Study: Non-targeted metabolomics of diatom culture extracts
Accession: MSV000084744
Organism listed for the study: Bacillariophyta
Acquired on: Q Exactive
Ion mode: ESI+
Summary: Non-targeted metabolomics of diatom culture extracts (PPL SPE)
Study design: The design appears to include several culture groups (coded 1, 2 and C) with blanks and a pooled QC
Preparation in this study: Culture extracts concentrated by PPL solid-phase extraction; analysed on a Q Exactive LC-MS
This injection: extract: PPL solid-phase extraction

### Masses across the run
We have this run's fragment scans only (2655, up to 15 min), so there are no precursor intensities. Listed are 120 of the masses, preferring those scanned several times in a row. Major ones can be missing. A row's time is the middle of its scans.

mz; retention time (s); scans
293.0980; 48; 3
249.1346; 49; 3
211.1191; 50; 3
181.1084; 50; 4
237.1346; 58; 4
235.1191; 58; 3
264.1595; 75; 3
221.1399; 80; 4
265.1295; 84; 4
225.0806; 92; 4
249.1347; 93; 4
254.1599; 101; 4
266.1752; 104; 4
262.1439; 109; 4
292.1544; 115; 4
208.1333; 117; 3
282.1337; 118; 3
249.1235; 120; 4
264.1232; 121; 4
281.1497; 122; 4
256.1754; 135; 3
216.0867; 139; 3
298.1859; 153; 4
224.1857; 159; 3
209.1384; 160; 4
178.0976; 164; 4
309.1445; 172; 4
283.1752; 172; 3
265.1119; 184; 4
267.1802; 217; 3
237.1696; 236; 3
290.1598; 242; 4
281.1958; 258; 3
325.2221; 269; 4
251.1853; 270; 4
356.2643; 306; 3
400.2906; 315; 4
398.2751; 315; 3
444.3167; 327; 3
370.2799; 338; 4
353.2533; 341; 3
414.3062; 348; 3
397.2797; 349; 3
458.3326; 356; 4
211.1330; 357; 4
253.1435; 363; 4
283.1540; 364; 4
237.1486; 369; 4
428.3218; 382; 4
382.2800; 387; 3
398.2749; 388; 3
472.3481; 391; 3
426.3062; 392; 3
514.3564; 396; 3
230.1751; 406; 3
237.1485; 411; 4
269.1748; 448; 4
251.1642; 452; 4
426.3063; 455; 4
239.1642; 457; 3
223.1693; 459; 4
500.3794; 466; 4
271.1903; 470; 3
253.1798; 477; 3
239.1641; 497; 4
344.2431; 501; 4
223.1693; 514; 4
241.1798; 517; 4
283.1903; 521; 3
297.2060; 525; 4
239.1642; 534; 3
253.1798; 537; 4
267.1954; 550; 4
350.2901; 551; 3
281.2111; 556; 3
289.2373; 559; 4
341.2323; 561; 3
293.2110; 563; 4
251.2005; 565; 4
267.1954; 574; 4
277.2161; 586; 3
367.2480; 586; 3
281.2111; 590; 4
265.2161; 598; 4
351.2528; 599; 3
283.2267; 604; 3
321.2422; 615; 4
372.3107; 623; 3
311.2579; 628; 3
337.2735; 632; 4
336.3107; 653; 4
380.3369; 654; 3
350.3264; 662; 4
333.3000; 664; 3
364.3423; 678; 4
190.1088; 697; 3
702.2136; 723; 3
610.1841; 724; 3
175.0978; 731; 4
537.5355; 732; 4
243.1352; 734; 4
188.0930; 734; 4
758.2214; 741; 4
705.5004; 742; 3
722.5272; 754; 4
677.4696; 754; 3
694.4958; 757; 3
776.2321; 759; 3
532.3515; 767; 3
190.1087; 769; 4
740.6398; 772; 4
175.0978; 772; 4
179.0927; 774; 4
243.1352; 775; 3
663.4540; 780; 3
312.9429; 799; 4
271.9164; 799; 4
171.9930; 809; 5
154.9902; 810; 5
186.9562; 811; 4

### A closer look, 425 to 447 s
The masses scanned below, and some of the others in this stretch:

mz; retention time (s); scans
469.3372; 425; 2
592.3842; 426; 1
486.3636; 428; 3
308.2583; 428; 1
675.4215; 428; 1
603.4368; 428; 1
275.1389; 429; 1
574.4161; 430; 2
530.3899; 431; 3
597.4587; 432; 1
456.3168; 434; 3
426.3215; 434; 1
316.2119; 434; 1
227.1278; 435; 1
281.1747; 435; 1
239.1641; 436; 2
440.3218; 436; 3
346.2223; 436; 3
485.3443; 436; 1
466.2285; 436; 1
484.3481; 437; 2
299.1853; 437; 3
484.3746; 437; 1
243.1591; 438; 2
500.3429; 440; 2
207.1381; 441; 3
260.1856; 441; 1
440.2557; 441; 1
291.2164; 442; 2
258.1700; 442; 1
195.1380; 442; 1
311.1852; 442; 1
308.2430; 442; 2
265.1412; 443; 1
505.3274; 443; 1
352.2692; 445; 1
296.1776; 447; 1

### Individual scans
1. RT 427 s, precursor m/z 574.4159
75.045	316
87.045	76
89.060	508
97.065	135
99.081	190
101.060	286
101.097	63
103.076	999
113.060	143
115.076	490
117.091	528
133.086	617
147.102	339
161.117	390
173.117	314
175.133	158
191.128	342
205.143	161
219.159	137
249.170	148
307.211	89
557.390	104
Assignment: C27H60NO11+; most likely C27H56O11 as [M+NH4]+. No structure assigned. Class: Organooxygen compounds.
Assigned peaks: 75.045 C3H7O2+; 87.045 C4H7O2+; 89.060 C4H9O2+; 97.065 C6H9O+; 99.081 C6H11O+; 101.060 C5H9O2+; 101.097 C6H13O+; 103.076 C5H11O2+; 113.060 C6H9O2+; 115.076 C6H11O2+; 117.091 C6H13O2+; 133.086 C6H13O3+; 147.102 C7H15O3+; 161.117 C8H17O3+; 173.117 C9H17O3+; 175.133 C9H19O3+; 191.128 C9H19O4+; 205.143 C10H21O4+; 219.159 C11H23O4+; 249.170 C12H25O5+; 307.211 C15H31O6+; 557.390 C27H57O11+ loss of NH3

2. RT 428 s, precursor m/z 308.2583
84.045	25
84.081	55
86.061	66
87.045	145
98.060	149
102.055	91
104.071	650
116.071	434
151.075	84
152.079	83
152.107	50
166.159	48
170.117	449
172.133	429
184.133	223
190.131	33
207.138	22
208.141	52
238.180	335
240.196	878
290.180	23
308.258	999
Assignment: Composition C19H34NO2+; not identified further.
Assigned peaks: 84.081 C5H10N+; 86.061 C4H8NO+; 87.045 C4H7O2+; 98.060 C5H8NO+; 102.055 C4H8NO2+; 104.071 C4H10NO2+; 116.071 C5H10NO2+; 151.075 C9H11O2+; 152.107 C9H14NO+; 166.159 C11H20N+; 170.117 C9H16NO2+; 172.133 C9H18NO2+; 184.133 C10H18NO2+; 238.180 C14H24NO2+ loss of C5H10; 240.196 C14H26NO2+ loss of C5H8; 308.258 C19H34NO2+ (precursor)

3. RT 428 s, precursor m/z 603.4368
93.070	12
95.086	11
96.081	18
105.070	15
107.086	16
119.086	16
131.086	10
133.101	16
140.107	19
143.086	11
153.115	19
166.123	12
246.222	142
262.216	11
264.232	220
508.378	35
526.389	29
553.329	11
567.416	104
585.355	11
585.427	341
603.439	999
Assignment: Composition C35H59N2O6+; not identified further.
Assigned peaks: 96.081 C6H10N+; 105.070 C8H9+; 107.086 C8H11+; 119.086 C9H11+; 133.101 C10H13+; 140.107 C8H14NO+; 246.222 C17H28N+; 264.232 C17H30NO+; 508.378 C30H52O6+•; 526.389 C33H52NO4+ loss of C2H7NO2; 567.416 C35H55N2O4+ loss of 2 H2O; 585.427 C35H57N2O5+ loss of H2O; 603.439 C35H59N2O6+ (precursor)

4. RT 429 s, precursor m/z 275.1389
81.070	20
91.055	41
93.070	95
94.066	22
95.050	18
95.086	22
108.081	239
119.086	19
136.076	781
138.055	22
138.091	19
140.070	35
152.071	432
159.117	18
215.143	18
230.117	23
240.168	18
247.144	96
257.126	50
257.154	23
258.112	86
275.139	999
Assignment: C15H19N2O3+; most likely C15H18N2O3 as [M+H]+. No structure assigned.
Assigned peaks: 91.055 C7H7+; 93.070 C7H9+; 108.081 C7H10N+; 136.076 C8H10NO+; 140.070 C7H10NO2+; 152.071 C8H10NO2+; 247.144 C14H19N2O2+ loss of CO; 258.112 C15H16NO3+ loss of NH3; 275.139 C15H19N2O3+ (precursor)

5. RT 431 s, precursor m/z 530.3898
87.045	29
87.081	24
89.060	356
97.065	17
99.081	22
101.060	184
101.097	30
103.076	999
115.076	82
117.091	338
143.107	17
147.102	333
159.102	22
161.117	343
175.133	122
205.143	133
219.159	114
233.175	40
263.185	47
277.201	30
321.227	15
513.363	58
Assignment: C25H56NO10+; most likely C25H52O10 as [M+NH4]+. No structure assigned. Class: Organooxygen compounds.
Assigned peaks: 89.060 C4H9O2+; 101.060 C5H9O2+; 103.076 C5H11O2+; 115.076 C6H11O2+; 117.091 C6H13O2+; 147.102 C7H15O3+; 161.117 C8H17O3+; 175.133 C9H19O3+; 205.143 C10H21O4+; 219.159 C11H23O4+; 233.175 C12H25O4+; 263.185 C13H27O5+; 513.363 C25H53O10+ loss of NH3

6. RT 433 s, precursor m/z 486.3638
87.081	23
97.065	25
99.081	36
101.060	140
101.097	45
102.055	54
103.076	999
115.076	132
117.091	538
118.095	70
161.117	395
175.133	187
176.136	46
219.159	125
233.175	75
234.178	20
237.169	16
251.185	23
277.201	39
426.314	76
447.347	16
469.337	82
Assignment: C23H52NO9+; most likely C23H48O9 as [M+NH4]+. No structure assigned.
Assigned peaks: 101.060 C5H9O2+; 101.097 C6H13O+; 103.076 C5H11O2+; 115.076 C6H11O2+; 117.091 C6H13O2+; 161.117 C8H17O3+; 175.133 C9H19O3+; 219.159 C11H23O4+; 233.175 C12H25O4+; 469.337 C23H49O9+ loss of NH3

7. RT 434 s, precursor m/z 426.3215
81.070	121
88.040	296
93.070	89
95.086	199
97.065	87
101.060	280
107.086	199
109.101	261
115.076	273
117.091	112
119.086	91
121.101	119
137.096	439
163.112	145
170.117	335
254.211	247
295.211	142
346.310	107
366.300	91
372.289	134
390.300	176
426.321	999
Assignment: Composition C24H44NO5+; not identified further.
Assigned peaks: 81.070 C6H9+; 88.040 C3H6NO2+; 93.070 C7H9+; 95.086 C7H11+; 97.065 C6H9O+; 101.060 C5H9O2+; 107.086 C8H11+; 109.101 C8H13+; 115.076 C6H11O2+; 117.091 C6H13O2+; 119.086 C9H11+; 137.096 C9H13O+; 163.112 C11H15O+; 170.117 C9H16NO2+; 254.211 C15H28NO2+; 366.300 C22H40NO3+ loss of C2H4O2; 390.300 C24H40NO3+ loss of 2 H2O; 426.321 C24H44NO5+ (precursor)

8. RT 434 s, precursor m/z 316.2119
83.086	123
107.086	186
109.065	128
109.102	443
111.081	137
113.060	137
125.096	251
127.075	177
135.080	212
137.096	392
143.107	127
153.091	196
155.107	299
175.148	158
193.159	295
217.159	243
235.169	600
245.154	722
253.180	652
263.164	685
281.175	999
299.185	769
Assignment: Composition C16H30NO5+; not identified further.
Assigned peaks: 83.086 C6H11+; 107.086 C8H11+; 109.065 C7H9O+; 109.102 C8H13+; 111.081 C7H11O+; 113.060 C6H9O2+; 125.096 C8H13O+; 127.075 C7H11O2+; 135.080 C9H11O+; 137.096 C9H13O+; 143.107 C8H15O2+; 153.091 C9H13O2+; 155.107 C9H15O2+; 175.148 C13H19+; 193.159 C13H21O+; 217.159 C15H21O+; 235.169 C15H23O2+; 245.154 C16H21O2+; 253.180 C15H25O3+ loss of CH5NO2; 263.164 C16H23O3+ loss of 2 H2O + NH3; 281.175 C16H25O4+ loss of H2O + NH3; 299.185 C16H27O5+ loss of NH3

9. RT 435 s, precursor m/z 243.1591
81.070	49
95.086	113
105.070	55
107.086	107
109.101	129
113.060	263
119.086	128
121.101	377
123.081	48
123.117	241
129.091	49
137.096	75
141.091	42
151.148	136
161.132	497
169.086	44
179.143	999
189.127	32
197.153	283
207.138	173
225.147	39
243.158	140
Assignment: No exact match. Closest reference: FA 12:2;O2 ([M+H]+ 229.1434), shifted by +14.0157 (+CH2). (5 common, 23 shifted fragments) Formula C13H22O4, [M+H]+. The formula is firmer than the structure.
Assigned peaks: 81.070 C6H9+; 95.086 C7H11+; 105.070 C8H9+; 107.086 C8H11+; 109.101 C8H13+; 113.060 C6H9O2+; 119.086 C9H11+; 123.117 C9H15+; 137.096 C9H13O+; 141.091 C8H13O2+; 151.148 C11H19+ loss of C2H4O4; 161.132 C12H17+; 179.143 C12H19O+ loss of CH2O2 + H2O; 189.127 C13H17O+ loss of 3 H2O; 197.153 C12H21O2+ loss of CH2O2; 207.138 C13H19O2+ loss of 2 H2O; 243.158 C13H23O4+ (precursor)

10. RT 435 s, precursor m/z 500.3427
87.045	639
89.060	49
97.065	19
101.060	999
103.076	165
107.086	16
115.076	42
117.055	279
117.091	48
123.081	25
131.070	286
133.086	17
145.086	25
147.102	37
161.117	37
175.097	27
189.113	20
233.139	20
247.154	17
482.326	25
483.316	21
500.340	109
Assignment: C23H50NO10+; most likely C23H46O10 as [M+NH4]+. No structure assigned.
Ranked candidates for C23H46O10 [M+NH4]+: CCCCOCCOCCOCCOCCOCCOCCOCCOCCC(=O)OCC, p=0.20; CCC(C)COCCOCCOCCOCCOCCOCCOCCOCCC(=O)OC, p=0.04; something else, p=0.76
Assigned peaks: 87.045 C4H7O2+; 89.060 C4H9O2+; 101.060 C5H9O2+; 103.076 C5H11O2+; 115.076 C6H11O2+; 117.055 C5H9O3+; 117.091 C6H13O2+; 131.070 C6H11O3+; 500.340 C23H50NO10+ (precursor)

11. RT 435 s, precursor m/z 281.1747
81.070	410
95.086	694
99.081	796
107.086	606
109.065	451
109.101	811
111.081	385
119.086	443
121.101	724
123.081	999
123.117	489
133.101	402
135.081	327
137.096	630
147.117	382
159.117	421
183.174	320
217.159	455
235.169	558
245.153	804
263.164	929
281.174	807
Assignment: Composition C16H25O4+; not identified further.
Assigned peaks: 81.070 C6H9+; 95.086 C7H11+; 99.081 C6H11O+; 107.086 C8H11+; 109.065 C7H9O+; 109.101 C8H13+; 111.081 C7H11O+; 119.086 C9H11+; 123.117 C9H15+; 133.101 C10H13+; 135.081 C9H11O+; 137.096 C9H13O+; 147.117 C11H15+; 159.117 C12H15+; 183.174 C12H23O+ loss of C4H2O3; 217.159 C15H21O+ loss of CH2O2 + H2O; 235.169 C15H23O2+ loss of CH2O2; 245.153 C16H21O2+ loss of 2 H2O; 263.164 C16H23O3+ loss of H2O; 281.174 C16H25O4+ (precursor)

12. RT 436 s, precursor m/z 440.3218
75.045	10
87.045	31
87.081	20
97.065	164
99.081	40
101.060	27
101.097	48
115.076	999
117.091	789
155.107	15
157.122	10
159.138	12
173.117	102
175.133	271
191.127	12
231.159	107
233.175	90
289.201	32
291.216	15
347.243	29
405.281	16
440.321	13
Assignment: C21H46NO8+; most likely C21H42O8 as [M+NH4]+. No structure assigned. Class: Organooxygen compounds.
Ranked candidates for C21H42O8 [M+NH4]+: CC(O)COC(C)COC(C)COC(C)COC(C)COC(C)COCC1CO1 (in silico), p=0.13; something else, p=0.87
Assigned peaks: 97.065 C6H9O+; 101.097 C6H13O+; 115.076 C6H11O2+; 117.091 C6H13O2+; 173.117 C9H17O3+; 175.133 C9H19O3+; 231.159 C12H23O4+; 233.175 C12H25O4+; 440.321 C21H46NO8+ (precursor)

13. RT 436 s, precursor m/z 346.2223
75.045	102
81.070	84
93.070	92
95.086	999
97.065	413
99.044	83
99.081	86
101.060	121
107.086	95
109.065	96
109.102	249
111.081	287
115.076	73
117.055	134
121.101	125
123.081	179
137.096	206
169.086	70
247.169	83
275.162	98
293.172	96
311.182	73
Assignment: C17H32NO6+; most likely C17H28O6 as [M+NH4]+. No structure assigned.
Assigned peaks: 75.045 C3H7O2+; 81.070 C6H9+; 93.070 C7H9+; 95.086 C7H11+; 97.065 C6H9O+; 99.044 C5H7O2+; 99.081 C6H11O+; 101.060 C5H9O2+; 107.086 C8H11+; 109.065 C7H9O+; 109.102 C8H13+; 111.081 C7H11O+; 115.076 C6H11O2+; 117.055 C5H9O3+; 137.096 C9H13O+; 169.086 C9H13O3+; 247.169 C16H23O2+

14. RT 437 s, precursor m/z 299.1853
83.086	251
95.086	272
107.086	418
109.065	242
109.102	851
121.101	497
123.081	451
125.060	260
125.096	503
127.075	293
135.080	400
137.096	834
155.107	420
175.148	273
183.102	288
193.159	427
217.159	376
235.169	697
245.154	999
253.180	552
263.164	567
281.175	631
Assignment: Composition C16H27O5+; not identified further.
Assigned peaks: 83.086 C6H11+; 95.086 C7H11+; 107.086 C8H11+; 109.065 C7H9O+; 109.102 C8H13+; 125.060 C7H9O2+; 125.096 C8H13O+; 127.075 C7H11O2+; 135.080 C9H11O+; 137.096 C9H13O+; 155.107 C9H15O2+; 175.148 C13H19+; 183.102 C10H15O3+; 193.159 C13H21O+; 217.159 C15H21O+; 235.169 C15H23O2+ loss of CH2O2 + H2O; 245.154 C16H21O2+ loss of 3 H2O; 253.180 C15H25O3+ loss of CH2O2; 263.164 C16H23O3+ loss of 2 H2O; 281.175 C16H25O4+ loss of H2O

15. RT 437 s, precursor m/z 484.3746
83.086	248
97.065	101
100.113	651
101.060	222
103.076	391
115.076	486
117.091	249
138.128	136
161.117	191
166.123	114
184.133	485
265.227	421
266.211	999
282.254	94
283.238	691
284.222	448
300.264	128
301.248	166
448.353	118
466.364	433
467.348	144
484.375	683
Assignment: C26H50N3O5+; most likely C26H49N3O5 as [M+H]+. No structure assigned.
Assigned peaks: 83.086 C6H11+; 97.065 C6H9O+; 100.113 C6H14N+; 101.060 C5H9O2+; 103.076 C5H11O2+; 115.076 C6H11O2+; 117.091 C6H13O2+; 138.128 C9H16N+; 161.117 C8H17O3+; 166.123 C10H16NO+; 184.133 C10H18NO2+; 265.227 C16H29N2O+; 266.211 C16H28NO2+; 282.254 C16H32N3O+; 283.238 C16H31N2O2+; 284.222 C16H30NO3+; 300.264 C16H34N3O2+; 301.248 C16H33N2O3+; 448.353 C26H46N3O3+ loss of 2 H2O; 466.364 C26H48N3O4+ loss of H2O; 467.348 C26H47N2O5+ loss of NH3; 484.375 C26H50N3O5+ (precursor)

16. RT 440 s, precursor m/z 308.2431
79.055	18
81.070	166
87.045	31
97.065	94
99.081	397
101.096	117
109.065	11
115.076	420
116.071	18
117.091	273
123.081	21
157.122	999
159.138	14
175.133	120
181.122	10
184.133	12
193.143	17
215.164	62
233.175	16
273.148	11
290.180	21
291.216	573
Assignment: C15H34NO5+; most likely C15H30O5 as [M+NH4]+. No structure assigned.
Assigned peaks: 81.070 C6H9+; 97.065 C6H9O+; 99.081 C6H11O+; 101.096 C6H13O+; 115.076 C6H11O2+; 117.091 C6H13O2+; 157.122 C9H17O2+; 175.133 C9H19O3+; 215.164 C12H23O3+; 291.216 C15H31O5+ loss of NH3

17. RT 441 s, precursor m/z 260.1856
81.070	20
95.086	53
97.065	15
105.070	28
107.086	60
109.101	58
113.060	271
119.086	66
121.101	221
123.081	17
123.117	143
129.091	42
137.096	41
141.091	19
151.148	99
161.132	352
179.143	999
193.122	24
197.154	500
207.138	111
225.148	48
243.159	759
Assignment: Comes out with scan 9, and the two masses fit one molecule, C13H22O4, as [M+H]+ there and [M+NH4]+ here. The ion is then C13H26NO4+.
Assigned peaks: 95.086 C7H11+; 107.086 C8H11+; 109.101 C8H13+; 113.060 C6H9O2+; 119.086 C9H11+; 123.117 C9H15+; 129.091 C7H13O2+; 137.096 C9H13O+; 151.148 C11H19+; 161.132 C12H17+; 179.143 C12H19O+; 197.154 C12H21O2+ loss of CH5NO2; 207.138 C13H19O2+ loss of 2 H2O + NH3; 225.148 C13H21O3+ loss of H2O + NH3; 243.159 C13H23O4+ loss of NH3

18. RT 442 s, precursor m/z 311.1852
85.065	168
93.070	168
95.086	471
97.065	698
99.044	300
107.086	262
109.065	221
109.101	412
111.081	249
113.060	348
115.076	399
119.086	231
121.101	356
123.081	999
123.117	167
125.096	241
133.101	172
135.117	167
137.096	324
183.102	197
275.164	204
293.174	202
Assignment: Composition C17H27O5+; not identified further.
Assigned peaks: 85.065 C5H9O+; 93.070 C7H9+; 95.086 C7H11+; 97.065 C6H9O+; 99.044 C5H7O2+; 107.086 C8H11+; 109.065 C7H9O+; 109.101 C8H13+; 111.081 C7H11O+; 113.060 C6H9O2+; 115.076 C6H11O2+; 119.086 C9H11+; 123.117 C9H15+; 125.096 C8H13O+; 133.101 C10H13+; 135.117 C10H15+; 137.096 C9H13O+; 183.102 C10H15O3+; 275.164 C17H23O3+ loss of 2 H2O

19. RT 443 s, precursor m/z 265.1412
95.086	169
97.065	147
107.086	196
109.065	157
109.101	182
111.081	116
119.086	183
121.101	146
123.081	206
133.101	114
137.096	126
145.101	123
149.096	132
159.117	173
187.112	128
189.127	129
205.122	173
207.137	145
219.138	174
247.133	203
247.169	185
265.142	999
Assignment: C13H22NaO4+; most likely C13H22O4 as [M+Na]+. No structure assigned. This ion alone may not settle the call.
Assigned peaks: 95.086 C7H11+; 97.065 C6H9O+; 107.086 C8H11+; 109.065 C7H9O+; 109.101 C8H13+; 111.081 C7H11O+; 119.086 C9H11+; 133.101 C10H13+; 137.096 C9H13O+; 145.101 C11H13+; 149.096 C10H13O+; 159.117 C12H15+; 187.112 C13H15O+; 189.127 C13H17O+; 205.122 C13H17O2+; 207.137 C11H20NaO2+ loss of C2H2O2; 265.142 C13H22NaO4+ (precursor)

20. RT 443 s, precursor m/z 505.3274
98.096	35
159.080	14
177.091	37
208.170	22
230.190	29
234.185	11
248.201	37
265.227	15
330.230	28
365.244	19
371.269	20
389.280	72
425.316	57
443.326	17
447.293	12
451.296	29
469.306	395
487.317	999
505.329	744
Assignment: Composition C28H45N2O6+; not identified further.
Assigned peaks: 389.280 C23H37N2O3+; 469.306 C28H41N2O4+ loss of 2 H2O; 487.317 C28H43N2O5+ loss of H2O; 505.329 C28H45N2O6+ (precursor)

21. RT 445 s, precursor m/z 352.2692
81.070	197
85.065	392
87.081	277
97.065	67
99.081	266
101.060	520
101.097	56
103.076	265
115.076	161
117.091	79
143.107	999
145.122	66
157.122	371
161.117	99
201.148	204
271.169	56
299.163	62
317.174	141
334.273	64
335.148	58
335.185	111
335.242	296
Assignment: C17H38NO6+; most likely C17H34O6 as [M+NH4]+. No structure assigned. Class: Organooxygen compounds.
Assigned peaks: 81.070 C6H9+; 85.065 C5H9O+; 87.081 C5H11O+; 97.065 C6H9O+; 99.081 C6H11O+; 101.060 C5H9O2+; 101.097 C6H13O+; 103.076 C5H11O2+; 115.076 C6H11O2+; 117.091 C6H13O2+; 143.107 C8H15O2+; 145.122 C8H17O2+; 157.122 C9H17O2+; 161.117 C8H17O3+

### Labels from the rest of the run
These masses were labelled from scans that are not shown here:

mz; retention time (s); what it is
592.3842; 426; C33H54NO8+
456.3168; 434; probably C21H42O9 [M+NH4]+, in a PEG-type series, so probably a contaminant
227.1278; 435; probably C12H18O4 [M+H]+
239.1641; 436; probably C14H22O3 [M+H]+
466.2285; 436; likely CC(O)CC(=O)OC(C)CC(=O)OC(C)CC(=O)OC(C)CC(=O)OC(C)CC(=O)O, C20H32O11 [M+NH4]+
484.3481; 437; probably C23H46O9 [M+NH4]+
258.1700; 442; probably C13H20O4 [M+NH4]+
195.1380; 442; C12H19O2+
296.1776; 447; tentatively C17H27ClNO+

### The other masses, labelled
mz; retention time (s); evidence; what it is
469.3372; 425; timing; probably [M+H]+ of the molecule that gives 486.3636 (C23H48O9)
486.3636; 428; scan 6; probably C23H48O9 [M+NH4]+
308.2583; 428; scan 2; C19H34NO2+
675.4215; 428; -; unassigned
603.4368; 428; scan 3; C35H59N2O6+
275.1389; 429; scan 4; probably C15H18N2O3 [M+H]+
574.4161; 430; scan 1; probably C27H56O11 [M+NH4]+
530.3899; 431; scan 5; probably C25H52O10 [M+NH4]+
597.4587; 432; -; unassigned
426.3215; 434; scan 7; C24H44NO5+
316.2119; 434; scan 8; C16H30NO5+
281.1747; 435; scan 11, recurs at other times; C16H25O4+ (perhaps background, or a peak's tail)
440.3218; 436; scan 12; probably C21H42O8 [M+NH4]+
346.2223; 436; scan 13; probably C17H28O6 [M+NH4]+
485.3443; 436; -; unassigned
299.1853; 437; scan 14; C16H27O5+
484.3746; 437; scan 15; probably C26H49N3O5 [M+H]+
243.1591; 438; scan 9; probably C13H22O4 [M+H]+
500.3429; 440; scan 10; probably C23H46O10 [M+NH4]+, in a PEG-type series, so probably a contaminant
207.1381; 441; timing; probably [M+H-2H2O]+ of the molecule that gives 243.1591 (C13H22O4)
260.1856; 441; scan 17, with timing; probably [M+NH4]+ of the molecule that gives 243.1591 (C13H22O4)
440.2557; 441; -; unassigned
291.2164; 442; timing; probably [M+H]+ of the molecule that gives 308.2430 (C15H30O5)
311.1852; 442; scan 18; C17H27O5+
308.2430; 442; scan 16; probably C15H30O5 [M+NH4]+
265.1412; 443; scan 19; probably C13H22O4 [M+Na]+
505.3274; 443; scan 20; C28H45N2O6+
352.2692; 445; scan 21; probably C17H34O6 [M+NH4]+

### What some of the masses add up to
- At 428 s, 2 masses probably come from one molecule, C23H48O9: 486.3636 [M+NH4]+ and 469.3372 [M+H]+.
- At 438 s, 3 masses probably come from one molecule, C13H22O4: 243.1591 [M+H]+, 260.1856 [M+NH4]+ and 207.1381 [M+H-2H2O]+.
- At 442 s, 2 masses probably come from one molecule, C15H30O5: 308.2430 [M+NH4]+ and 291.2164 [M+H]+.